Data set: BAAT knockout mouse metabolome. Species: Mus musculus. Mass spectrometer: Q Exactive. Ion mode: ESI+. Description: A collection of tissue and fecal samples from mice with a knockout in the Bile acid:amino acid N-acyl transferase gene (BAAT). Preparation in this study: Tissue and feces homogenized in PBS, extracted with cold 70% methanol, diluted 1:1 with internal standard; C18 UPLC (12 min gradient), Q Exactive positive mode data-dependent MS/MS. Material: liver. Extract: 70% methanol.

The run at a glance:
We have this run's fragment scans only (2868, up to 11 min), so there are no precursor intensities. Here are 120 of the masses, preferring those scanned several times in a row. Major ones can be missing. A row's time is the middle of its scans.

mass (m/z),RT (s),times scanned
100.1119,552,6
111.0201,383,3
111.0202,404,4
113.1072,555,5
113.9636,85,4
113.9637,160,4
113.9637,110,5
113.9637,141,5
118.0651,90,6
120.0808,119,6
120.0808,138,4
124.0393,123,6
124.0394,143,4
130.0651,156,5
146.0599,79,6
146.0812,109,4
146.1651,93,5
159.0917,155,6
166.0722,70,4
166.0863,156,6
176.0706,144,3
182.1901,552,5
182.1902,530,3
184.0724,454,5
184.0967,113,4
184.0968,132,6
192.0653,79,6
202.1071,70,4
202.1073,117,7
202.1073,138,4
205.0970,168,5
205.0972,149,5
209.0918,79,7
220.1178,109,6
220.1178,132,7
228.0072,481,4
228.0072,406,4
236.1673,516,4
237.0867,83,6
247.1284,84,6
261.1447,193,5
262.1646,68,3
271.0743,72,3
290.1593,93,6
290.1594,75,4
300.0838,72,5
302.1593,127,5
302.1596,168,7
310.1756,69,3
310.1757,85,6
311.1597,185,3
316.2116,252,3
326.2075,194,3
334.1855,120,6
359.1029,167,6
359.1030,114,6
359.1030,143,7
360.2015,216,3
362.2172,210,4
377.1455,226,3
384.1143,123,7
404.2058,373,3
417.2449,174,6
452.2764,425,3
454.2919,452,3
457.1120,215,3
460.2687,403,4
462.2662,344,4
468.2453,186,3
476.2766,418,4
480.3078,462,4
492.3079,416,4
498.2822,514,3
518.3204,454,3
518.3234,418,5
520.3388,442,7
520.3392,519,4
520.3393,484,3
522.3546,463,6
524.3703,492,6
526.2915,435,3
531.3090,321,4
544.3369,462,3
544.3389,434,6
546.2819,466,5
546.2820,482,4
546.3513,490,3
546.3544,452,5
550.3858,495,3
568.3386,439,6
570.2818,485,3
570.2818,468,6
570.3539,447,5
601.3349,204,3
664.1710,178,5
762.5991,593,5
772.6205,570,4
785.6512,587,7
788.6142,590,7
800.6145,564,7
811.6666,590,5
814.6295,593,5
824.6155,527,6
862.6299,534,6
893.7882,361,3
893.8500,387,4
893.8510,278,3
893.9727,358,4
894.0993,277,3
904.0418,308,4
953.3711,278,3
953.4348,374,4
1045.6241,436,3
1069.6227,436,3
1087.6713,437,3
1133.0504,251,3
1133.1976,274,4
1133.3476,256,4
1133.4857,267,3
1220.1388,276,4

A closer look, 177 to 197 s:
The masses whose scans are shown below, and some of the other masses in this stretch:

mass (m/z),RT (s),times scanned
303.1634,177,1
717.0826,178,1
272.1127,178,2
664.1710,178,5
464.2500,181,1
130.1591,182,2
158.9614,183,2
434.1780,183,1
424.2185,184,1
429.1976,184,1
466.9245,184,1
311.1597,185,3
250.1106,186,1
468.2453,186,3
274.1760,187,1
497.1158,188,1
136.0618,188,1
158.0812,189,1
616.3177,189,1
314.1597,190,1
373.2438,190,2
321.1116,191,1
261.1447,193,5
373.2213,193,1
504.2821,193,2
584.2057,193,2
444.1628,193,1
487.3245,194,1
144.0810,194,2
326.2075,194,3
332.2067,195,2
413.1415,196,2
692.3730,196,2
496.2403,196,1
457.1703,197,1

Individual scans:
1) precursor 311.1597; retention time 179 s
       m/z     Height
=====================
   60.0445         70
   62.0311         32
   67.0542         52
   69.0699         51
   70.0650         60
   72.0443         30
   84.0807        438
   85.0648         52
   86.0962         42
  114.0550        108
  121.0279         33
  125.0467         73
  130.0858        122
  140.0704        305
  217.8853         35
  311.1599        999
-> Likely formula C15H22N2O5 ([M+H]+, ion C15H23N2O5+). Confidence 0.86. Likely class: Carboxylic acids and derivatives.
Peak assignments:
  m/z 311.1599 C15H23N2O5+ (precursor)
  m/z 140.0704 C7H10NO2+
  m/z 130.0858 C6H12NO2+
  m/z 125.0467 C6H7NO2+•
  m/z 121.0279 C7H5O2+
  m/z 114.0550 C5H8NO2+
  m/z 86.0962 C5H12N+
  m/z 85.0648 C5H9O+
  m/z 84.0807 C5H10N+
  m/z 72.0443 C3H6NO+
  m/z 70.0650 C4H8N+
  m/z 69.0699 C5H9+
  m/z 67.0542 C5H7+
  m/z 60.0445 C2H6NO+

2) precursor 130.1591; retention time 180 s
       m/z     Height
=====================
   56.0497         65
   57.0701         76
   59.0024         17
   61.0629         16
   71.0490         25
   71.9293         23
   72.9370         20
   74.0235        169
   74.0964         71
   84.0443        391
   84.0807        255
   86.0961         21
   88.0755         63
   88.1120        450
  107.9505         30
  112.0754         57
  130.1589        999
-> Tentative composition C8H20N+.

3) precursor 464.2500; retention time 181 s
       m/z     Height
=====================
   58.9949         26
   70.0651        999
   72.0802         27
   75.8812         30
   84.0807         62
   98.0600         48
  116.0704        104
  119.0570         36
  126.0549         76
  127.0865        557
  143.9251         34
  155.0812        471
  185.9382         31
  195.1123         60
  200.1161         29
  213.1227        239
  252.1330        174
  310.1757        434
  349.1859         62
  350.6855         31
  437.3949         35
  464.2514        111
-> Likely NCC(=O)N1CCCC1C(=O)N1CCCC1C(=O)N1CCCC1C(=O)N1CCCC1C(=O)O or a close isomer (C22H33N5O6, [M+H]+). Confidence 0.74. Likely class: Polypeptides.
Peak assignments:
  m/z 464.2514 C22H34N5O6+ (precursor)
  m/z 349.1859 C17H25N4O4+
  m/z 310.1757 C15H24N3O4+
  m/z 252.1330 C12H18N3O3+
  m/z 213.1227 C10H17N2O3+
  m/z 195.1123 C10H15N2O2+
  m/z 155.0812 C7H11N2O2+
  m/z 127.0865 C6H11N2O+
  m/z 126.0549 C6H8NO2+
  m/z 116.0704 C5H10NO2+
  m/z 98.0600 C5H8NO+
  m/z 84.0807 C5H10N+
  m/z 70.0651 C4H8N+

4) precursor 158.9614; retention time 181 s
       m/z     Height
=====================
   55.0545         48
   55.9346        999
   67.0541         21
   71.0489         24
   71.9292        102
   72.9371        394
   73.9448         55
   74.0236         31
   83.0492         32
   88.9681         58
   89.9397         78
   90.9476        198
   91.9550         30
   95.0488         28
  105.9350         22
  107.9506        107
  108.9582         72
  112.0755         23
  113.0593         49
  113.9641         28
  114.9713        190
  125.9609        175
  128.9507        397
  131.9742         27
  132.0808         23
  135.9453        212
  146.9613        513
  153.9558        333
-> Reads as salt cluster ion. Confidence 0.80.

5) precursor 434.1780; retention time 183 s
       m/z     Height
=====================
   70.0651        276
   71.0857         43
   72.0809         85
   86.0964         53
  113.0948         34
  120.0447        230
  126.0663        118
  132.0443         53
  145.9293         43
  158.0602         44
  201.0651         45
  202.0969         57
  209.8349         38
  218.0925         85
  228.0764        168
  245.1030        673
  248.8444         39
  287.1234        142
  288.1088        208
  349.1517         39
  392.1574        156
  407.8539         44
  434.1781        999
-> Tentative composition C20H29NNaO8+. This ion alone may not settle the call. Confidence 0.78.
Peak assignments:
  m/z 434.1781 C20H29NNaO8+ (precursor)
  m/z 245.1030 C12H16NNaO3+•
  m/z 228.0764 C12H13NaO3+•
  m/z 218.0925 C13H14O3+•
  m/z 158.0602 C10H8NO+
  m/z 132.0443 C8H6NO+
  m/z 120.0447 C7H6NO+
  m/z 86.0964 C5H12N+
  m/z 72.0809 C4H10N+
  m/z 71.0857 C5H11+
  m/z 70.0651 C4H8N+

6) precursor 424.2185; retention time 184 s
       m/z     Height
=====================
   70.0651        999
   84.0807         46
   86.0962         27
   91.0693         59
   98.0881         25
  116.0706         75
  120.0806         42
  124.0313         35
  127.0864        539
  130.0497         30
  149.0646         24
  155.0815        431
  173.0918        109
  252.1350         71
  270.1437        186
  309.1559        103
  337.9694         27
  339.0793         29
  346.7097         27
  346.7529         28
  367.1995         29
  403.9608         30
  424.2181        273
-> Likely NCC(=O)N1CCCC1C(=O)N1CCCC1C(=O)NCC(=O)N1CCCC1C(=O)O or a close isomer (C19H29N5O6, [M+H]+). Confidence 0.76.
Peak assignments:
  m/z 424.2181 C19H30N5O6+ (precursor)
  m/z 309.1559 C14H21N4O4+
  m/z 270.1437 C12H20N3O4+
  m/z 173.0918 C7H13N2O3+
  m/z 155.0815 C7H11N2O2+
  m/z 127.0864 C6H11N2O+
  m/z 116.0706 C5H10NO2+
  m/z 84.0807 C5H10N+
  m/z 70.0651 C4H8N+

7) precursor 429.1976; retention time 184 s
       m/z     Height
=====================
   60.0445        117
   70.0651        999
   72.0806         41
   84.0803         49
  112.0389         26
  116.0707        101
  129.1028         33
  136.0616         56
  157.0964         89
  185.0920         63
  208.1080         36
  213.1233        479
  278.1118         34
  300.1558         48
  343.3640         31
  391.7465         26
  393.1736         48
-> Likely formula C18H28N4O8 ([M+H]+, ion C18H29N4O8+). Confidence 0.94.
Chance of each structure for C18H28N4O8 [M+H]+:
  15% CC(O)C(N)C(=O)NC(CC(=O)O)C(=O)N1CCCC1C(=O)N1CCCC1C(=O)O (in silico)
  4% CC(O)C(NC(=O)C(N)CC(=O)O)C(=O)N1CCCC1C(=O)N1CCCC1C(=O)O (in silico)
  81% other
Peak assignments:
  m/z 300.1558 C13H22N3O5+
  m/z 213.1233 C10H17N2O3+
  m/z 185.0920 C8H13N2O3+
  m/z 157.0964 C7H13N2O2+
  m/z 116.0707 C5H10NO2+
  m/z 84.0803 C5H10N+
  m/z 72.0806 C4H10N+
  m/z 70.0651 C4H8N+
  m/z 60.0445 C2H6NO+

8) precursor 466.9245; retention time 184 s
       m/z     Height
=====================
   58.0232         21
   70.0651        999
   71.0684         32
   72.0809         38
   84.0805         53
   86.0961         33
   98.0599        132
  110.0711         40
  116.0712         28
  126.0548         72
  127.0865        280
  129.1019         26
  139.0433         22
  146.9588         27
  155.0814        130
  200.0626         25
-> Small ions: 155.0814 C7H11N2O2+, 127.0865 C6H11N2O+, 126.0548 C6H8NO2+, 98.0599 C5H8NO+, 84.0805 C5H10N+, 70.0651 C4H8N+. Possible markers: 70.0651 (proline immonium).

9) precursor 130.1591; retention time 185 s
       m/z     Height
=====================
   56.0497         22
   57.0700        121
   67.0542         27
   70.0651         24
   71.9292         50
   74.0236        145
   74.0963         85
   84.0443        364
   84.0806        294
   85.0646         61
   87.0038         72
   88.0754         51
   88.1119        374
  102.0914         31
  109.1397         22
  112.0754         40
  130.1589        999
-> Tentative composition C8H20N+.

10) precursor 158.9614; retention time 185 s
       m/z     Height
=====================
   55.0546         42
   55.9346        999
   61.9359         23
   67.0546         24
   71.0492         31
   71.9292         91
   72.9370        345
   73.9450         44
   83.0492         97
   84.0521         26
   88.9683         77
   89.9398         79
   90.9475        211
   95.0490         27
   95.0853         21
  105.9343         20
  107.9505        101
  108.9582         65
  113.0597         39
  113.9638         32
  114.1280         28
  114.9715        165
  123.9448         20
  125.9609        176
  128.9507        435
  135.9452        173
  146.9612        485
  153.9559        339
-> Reads as salt cluster ion. Confidence 0.80.

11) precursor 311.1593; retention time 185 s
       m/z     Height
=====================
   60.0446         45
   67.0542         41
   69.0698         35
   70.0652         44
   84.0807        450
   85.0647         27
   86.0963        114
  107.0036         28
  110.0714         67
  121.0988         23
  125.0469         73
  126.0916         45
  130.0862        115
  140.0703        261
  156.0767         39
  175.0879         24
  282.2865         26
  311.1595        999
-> Likely formula C15H22N2O5 ([M+H]+, ion C15H23N2O5+). Confidence 0.86. Likely class: Carboxylic acids and derivatives.
Peak assignments:
  m/z 311.1595 C15H23N2O5+ (precursor)
  m/z 140.0703 C7H10NO2+
  m/z 130.0862 C6H12NO2+
  m/z 126.0916 C7H12NO+
  m/z 125.0469 C6H7NO2+•
  m/z 86.0963 C5H12N+
  m/z 85.0647 C5H9O+
  m/z 84.0807 C5H10N+
  m/z 70.0652 C4H8N+
  m/z 69.0698 C5H9+
  m/z 67.0542 C5H7+
  m/z 60.0446 C2H6NO+

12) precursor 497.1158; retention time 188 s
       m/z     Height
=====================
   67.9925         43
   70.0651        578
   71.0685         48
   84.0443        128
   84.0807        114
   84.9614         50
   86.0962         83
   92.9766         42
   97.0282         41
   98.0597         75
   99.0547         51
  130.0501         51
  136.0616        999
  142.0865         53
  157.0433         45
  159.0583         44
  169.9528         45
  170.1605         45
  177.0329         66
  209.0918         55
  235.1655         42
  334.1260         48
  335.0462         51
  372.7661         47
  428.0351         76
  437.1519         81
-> Tentative composition C19H26KN2O11+. This ion alone may not settle the call.

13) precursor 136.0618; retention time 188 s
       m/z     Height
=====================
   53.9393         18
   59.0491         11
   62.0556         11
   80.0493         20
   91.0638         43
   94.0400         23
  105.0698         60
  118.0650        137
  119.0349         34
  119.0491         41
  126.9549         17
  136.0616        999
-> The ion is C5H6N5+.

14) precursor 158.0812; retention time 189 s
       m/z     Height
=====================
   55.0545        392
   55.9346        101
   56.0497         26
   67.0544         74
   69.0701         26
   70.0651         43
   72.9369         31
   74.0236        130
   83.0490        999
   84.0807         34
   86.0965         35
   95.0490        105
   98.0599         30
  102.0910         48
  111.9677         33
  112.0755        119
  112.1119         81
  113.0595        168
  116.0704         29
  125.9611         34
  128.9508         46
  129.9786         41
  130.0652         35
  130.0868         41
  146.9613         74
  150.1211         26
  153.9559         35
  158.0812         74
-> Likely formula C7H11NO3 ([M+H]+, ion C7H12NO3+). Confidence 0.75.
Chance of each structure for C7H11NO3 [M+H]+:
  6% CC(C)=CC(=O)NCC(=O)O
  4% Tiglylglycine, CC=C(C)C(=O)NCC(=O)O
  90% other
Peak assignments:
  m/z 158.0812 C7H12NO3+ (precursor)
  m/z 130.0868 C6H12NO2+ (CO lost)
  m/z 113.0595 C6H9O2+ (CH3NO lost)
  m/z 112.0755 C6H10NO+ (CH2O2 lost)
  m/z 102.0910 C5H12NO+ (C2O2 lost)
  m/z 95.0490 C6H7O+ (CH5NO2 lost)
  m/z 83.0490 C5H7O+ (C2H5NO2 lost)
  m/z 74.0236 C2H4NO2+ (C5H8O lost)
  m/z 70.0651 C4H8N+ (C3H4O3 lost)
  m/z 67.0544 C5H7+ (C2H5NO3 lost)
  m/z 55.0545 C4H7+

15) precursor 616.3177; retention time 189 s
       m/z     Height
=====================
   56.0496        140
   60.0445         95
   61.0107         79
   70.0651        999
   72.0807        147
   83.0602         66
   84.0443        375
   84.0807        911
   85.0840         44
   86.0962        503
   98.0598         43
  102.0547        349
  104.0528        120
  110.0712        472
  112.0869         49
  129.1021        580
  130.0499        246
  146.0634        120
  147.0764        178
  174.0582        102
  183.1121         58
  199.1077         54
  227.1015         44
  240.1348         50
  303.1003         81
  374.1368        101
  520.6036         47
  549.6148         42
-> Tentative composition C27H46N5O11+. This ion alone may not settle the call. Confidence 0.65.
Peak assignments:
  m/z 303.1003 C20H15O3+
  m/z 240.1348 C11H18N3O3+
  m/z 227.1015 C10H15N2O4+
  m/z 199.1077 C9H15N2O3+
  m/z 183.1121 C9H15N2O2+
  m/z 147.0764 C5H11N2O3+
  m/z 130.0499 C5H8NO3+
  m/z 112.0869 C5H10N3+
  m/z 110.0712 C5H8N3+
  m/z 102.0547 C4H8NO2+
  m/z 98.0598 C5H8NO+
  m/z 86.0962 C5H12N+
  m/z 84.0807 C5H10N+
  m/z 84.0443 C4H6NO+
  m/z 83.0602 C4H7N2+
  m/z 72.0807 C4H10N+
  m/z 70.0651 C4H8N+
  m/z 60.0445 C2H6NO+
  m/z 56.0496 C3H6N+

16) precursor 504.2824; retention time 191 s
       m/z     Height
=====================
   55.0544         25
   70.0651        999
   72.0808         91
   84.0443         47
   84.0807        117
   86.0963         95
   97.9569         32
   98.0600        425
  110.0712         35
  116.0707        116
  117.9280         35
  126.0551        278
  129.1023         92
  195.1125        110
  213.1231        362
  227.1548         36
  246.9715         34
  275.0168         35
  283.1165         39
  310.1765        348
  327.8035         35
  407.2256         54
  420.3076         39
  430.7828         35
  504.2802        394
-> Likely O=C(O)C1CCCN1C(=O)C1CCCN1C(=O)C1CCCN1C(=O)C1CCCN1C(=O)C1CCCN1 or a close isomer (C25H37N5O6, [M+H]+). Confidence 0.77.
Peak assignments:
  m/z 504.2802 C25H38N5O6+ (precursor)
  m/z 310.1765 C15H24N3O4+
  m/z 213.1231 C10H17N2O3+
  m/z 195.1125 C10H15N2O2+
  m/z 126.0551 C6H8NO2+
  m/z 116.0707 C5H10NO2+
  m/z 98.0600 C5H8NO+
  m/z 86.0963 C5H12N+
  m/z 84.0807 C5H10N+
  m/z 84.0443 C4H6NO+
  m/z 72.0808 C4H10N+
  m/z 70.0651 C4H8N+

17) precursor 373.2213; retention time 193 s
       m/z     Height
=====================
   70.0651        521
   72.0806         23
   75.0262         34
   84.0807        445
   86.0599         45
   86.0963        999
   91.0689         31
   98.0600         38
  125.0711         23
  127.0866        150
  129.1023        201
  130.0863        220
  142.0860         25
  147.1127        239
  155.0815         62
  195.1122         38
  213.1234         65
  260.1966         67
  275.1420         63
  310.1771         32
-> Small ions: 155.0815 C7H11N2O2+, 147.1127 C6H15N2O2+, 130.0863 C6H12NO2+, 127.0866 C6H11N2O+, 86.0963 C5H12N+, 84.0807 C5H10N+, 70.0651 C4H8N+. Possible markers: 86.0963 (leucine or isoleucine immonium), 84.0807 (lysine or pipecolate immonium), 70.0651 (proline immonium).

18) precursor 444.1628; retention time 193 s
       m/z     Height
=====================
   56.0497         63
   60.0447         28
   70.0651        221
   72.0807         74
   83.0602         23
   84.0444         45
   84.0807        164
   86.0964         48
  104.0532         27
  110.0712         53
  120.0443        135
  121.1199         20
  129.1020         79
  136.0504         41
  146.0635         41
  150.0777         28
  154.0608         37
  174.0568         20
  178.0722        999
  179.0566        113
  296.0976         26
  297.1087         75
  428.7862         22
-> Tentatively Dihydrofolic acid, Nc1nc(=O)c2c([nH]1)NCC(CNc1ccc(C(=O)NC(CCC(=O)O)C(=O)O)cc1)=N2 (C19H21N7O6, [M+H]+). Confidence 0.70. Likely class: Carboxylic acids and derivatives.
Chance of each structure for C19H21N7O6 [M+H]+:
  70% Dihydrofolic acid, Nc1nc(=O)c2c([nH]1)NCC(CNc1ccc(C(=O)NC(CCC(=O)O)C(=O)O)cc1)=N2
  30% other
Peak assignments:
  m/z 179.0566 C7H7N4O2+
  m/z 178.0722 C7H8N5O+
  m/z 136.0504 C6H6N3O+
  m/z 120.0443 C7H6NO+
  m/z 110.0712 C5H8N3+
  m/z 86.0964 C5H12N+
  m/z 84.0807 C5H10N+
  m/z 84.0444 C4H6NO+
  m/z 72.0807 C4H10N+
  m/z 70.0651 C4H8N+
  m/z 56.0497 C3H6N+

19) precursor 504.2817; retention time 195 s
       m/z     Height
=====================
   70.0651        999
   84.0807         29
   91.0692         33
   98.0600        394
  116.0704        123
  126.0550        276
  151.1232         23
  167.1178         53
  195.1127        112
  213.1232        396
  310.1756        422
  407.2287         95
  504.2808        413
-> Likely O=C(O)C1CCCN1C(=O)C1CCCN1C(=O)C1CCCN1C(=O)C1CCCN1C(=O)C1CCCN1 or a close isomer (C25H37N5O6, [M+H]+). Confidence 0.79.
Peak assignments:
  m/z 504.2808 C25H38N5O6+ (precursor)
  m/z 407.2287 C20H31N4O5+ (C5H7NO lost)
  m/z 310.1756 C15H24N3O4+
  m/z 213.1232 C10H17N2O3+
  m/z 195.1127 C10H15N2O2+
  m/z 167.1178 C9H15N2O+
  m/z 126.0550 C6H8NO2+
  m/z 116.0704 C5H10NO2+
  m/z 98.0600 C5H8NO+
  m/z 70.0651 C4H8N+

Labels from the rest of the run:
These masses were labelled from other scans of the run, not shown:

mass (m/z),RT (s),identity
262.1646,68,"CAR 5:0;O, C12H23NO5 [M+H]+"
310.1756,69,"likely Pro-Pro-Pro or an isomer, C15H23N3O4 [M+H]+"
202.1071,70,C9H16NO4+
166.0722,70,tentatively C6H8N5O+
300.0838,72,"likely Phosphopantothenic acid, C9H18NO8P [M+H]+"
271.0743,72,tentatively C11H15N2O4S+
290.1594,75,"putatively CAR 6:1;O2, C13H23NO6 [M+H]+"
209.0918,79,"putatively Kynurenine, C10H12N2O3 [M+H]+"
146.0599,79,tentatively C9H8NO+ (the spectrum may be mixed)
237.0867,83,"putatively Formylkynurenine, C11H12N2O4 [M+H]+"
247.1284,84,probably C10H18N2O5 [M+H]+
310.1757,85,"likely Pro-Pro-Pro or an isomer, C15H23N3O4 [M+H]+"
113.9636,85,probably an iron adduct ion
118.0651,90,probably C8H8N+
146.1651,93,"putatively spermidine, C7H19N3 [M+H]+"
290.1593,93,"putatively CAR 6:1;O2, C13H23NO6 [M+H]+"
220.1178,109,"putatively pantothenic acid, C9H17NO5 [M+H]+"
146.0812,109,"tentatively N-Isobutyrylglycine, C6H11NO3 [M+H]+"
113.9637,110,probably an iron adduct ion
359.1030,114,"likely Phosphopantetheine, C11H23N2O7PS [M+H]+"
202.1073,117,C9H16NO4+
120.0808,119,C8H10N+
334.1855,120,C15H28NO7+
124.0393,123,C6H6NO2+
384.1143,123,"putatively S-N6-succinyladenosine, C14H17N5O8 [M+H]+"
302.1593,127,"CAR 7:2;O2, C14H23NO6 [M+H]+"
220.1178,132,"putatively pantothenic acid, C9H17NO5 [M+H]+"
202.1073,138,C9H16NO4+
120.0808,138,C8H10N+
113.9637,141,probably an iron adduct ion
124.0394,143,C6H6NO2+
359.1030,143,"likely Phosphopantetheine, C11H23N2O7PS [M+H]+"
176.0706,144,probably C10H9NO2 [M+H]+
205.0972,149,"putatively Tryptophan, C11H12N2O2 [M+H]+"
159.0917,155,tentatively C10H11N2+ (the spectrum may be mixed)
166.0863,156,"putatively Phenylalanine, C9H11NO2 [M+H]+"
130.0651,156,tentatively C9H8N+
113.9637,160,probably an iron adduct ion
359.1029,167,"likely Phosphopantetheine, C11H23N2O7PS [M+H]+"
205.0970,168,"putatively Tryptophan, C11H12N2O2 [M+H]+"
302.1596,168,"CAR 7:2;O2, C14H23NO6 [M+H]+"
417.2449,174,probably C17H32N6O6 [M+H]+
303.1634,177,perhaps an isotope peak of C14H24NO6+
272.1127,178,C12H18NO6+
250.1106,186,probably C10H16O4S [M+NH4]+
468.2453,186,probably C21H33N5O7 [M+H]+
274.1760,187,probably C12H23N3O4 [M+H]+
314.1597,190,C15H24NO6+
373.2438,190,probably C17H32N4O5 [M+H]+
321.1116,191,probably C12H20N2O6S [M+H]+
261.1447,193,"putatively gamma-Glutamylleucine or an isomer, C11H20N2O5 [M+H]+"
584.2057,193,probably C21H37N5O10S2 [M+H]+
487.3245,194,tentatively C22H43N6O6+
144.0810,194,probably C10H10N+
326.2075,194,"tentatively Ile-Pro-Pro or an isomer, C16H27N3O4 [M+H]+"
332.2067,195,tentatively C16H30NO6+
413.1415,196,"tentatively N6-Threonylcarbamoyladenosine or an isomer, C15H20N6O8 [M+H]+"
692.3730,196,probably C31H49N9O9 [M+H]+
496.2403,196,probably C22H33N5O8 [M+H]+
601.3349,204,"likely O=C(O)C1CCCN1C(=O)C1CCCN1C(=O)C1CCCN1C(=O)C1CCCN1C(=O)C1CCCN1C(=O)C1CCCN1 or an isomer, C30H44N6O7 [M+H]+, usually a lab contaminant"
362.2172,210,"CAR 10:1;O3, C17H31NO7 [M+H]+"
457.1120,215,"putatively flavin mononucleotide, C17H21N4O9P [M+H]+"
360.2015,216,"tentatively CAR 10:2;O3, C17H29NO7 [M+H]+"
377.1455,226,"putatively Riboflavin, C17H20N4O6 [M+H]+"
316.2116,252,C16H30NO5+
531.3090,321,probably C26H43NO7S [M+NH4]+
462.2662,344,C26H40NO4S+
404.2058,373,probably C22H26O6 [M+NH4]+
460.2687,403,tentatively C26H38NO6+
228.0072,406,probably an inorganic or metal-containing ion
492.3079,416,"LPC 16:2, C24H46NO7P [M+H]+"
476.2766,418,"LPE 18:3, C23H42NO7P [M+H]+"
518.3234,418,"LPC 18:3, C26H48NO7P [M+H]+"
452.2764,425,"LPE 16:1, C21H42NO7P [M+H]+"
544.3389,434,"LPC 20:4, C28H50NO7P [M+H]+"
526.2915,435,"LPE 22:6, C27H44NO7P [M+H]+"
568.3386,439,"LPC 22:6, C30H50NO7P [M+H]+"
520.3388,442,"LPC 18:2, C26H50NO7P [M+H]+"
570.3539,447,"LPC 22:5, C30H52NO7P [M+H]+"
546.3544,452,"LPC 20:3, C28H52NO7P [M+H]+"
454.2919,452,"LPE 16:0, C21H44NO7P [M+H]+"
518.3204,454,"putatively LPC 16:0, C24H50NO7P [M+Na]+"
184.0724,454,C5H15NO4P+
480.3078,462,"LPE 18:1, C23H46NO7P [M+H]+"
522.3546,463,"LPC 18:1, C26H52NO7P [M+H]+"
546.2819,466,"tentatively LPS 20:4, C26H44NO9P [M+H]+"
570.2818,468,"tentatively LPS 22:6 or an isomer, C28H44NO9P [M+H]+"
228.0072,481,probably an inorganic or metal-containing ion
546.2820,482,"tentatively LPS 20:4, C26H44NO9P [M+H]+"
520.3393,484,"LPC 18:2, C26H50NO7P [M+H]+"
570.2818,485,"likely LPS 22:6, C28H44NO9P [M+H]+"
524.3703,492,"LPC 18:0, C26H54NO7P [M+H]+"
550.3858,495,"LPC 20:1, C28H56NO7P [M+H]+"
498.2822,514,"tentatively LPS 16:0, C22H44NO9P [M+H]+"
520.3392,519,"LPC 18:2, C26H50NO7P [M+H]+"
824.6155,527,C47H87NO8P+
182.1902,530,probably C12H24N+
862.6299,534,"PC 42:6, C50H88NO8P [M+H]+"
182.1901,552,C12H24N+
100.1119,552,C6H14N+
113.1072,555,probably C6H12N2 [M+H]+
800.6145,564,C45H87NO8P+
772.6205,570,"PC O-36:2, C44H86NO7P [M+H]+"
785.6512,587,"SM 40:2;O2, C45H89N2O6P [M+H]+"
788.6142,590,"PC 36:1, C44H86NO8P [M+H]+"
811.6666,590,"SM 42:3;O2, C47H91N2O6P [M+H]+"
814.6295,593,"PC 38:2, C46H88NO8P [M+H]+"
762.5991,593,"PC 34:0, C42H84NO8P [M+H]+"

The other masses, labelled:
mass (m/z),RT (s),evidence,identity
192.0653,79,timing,probably [M+H-NH3]+ of the molecule that gives 209.0918 (putatively Kynurenine)
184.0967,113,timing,probably [M+H-2H2O]+ of the molecule that gives 220.1178 (putatively pantothenic acid)
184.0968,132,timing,probably [M+H-2H2O]+ of the molecule that gives 220.1178 (putatively pantothenic acid)
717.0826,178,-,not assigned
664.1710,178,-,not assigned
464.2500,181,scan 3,"likely NCC(=O)N1CCCC1C(=O)N1CCCC1C(=O)N1CCCC1C(=O)N1CCCC1C(=O)O or an isomer, C22H33N5O6 [M+H]+"
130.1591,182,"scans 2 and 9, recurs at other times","tentatively C8H20N+ (perhaps background, or a peak's tail)"
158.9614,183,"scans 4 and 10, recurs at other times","probably a salt cluster ion (perhaps background, or a peak's tail)"
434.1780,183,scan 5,tentatively C20H29NNaO8+
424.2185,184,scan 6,"likely NCC(=O)N1CCCC1C(=O)N1CCCC1C(=O)NCC(=O)N1CCCC1C(=O)O or an isomer, C19H29N5O6 [M+H]+"
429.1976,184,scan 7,probably C18H28N4O8 [M+H]+
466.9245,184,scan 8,not assigned
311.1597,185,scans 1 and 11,probably C15H22N2O5 [M+H]+
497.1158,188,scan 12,tentatively C19H26KN2O11+
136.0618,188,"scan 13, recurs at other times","probably C5H6N5+ (perhaps background, or a peak's tail)"
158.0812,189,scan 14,probably C7H11NO3 [M+H]+
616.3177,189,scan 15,tentatively C27H46N5O11+
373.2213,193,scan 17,not assigned
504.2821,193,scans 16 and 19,"likely O=C(O)C1CCCN1C(=O)C1CCCN1C(=O)C1CCCN1C(=O)C1CCCN1C(=O)C1CCCN1 or an isomer, C25H37N5O6 [M+H]+"
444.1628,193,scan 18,"tentatively Dihydrofolic acid, C19H21N7O6 [M+H]+"
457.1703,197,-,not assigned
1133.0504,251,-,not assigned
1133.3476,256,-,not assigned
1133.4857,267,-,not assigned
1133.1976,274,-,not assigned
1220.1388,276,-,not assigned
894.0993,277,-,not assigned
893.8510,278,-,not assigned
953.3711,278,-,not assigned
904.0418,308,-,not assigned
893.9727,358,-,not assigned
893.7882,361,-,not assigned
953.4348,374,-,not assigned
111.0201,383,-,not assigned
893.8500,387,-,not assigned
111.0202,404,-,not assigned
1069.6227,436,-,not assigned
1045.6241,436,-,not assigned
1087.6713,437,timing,probably [2M+H]+ of the molecule that gives 544.3389 (LPC 20:4)
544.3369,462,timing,probably [M+Na]+ of the molecule that gives 522.3546 (LPC 18:1)
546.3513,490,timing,probably [M+Na]+ of the molecule that gives 524.3703 (LPC 18:0)
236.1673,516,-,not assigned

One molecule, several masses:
- At 79 s, 2 masses probably come from one molecule, putatively Kynurenine (C10H12N2O3): 209.0918 [M+H]+ and 192.0653 [M+H-NH3]+.
- At 109 s, 2 masses probably come from one molecule, putatively pantothenic acid (C9H17NO5): 220.1178 [M+H]+ and 184.0967 [M+H-2H2O]+.
- At 132 s, 2 masses probably come from one molecule, putatively pantothenic acid (C9H17NO5): 220.1178 [M+H]+ and 184.0968 [M+H-2H2O]+.
- At 434 s, 2 masses probably come from one molecule, LPC 20:4 (C28H50NO7P): 544.3389 [M+H]+ and 1087.6713 [2M+H]+.
- At 463 s, 2 masses probably come from one molecule, LPC 18:1 (C26H52NO7P): 522.3546 [M+H]+ and 544.3369 [M+Na]+.
- At 492 s, 2 masses probably come from one molecule, LPC 18:0 (C26H54NO7P): 524.3703 [M+H]+ and 546.3513 [M+Na]+.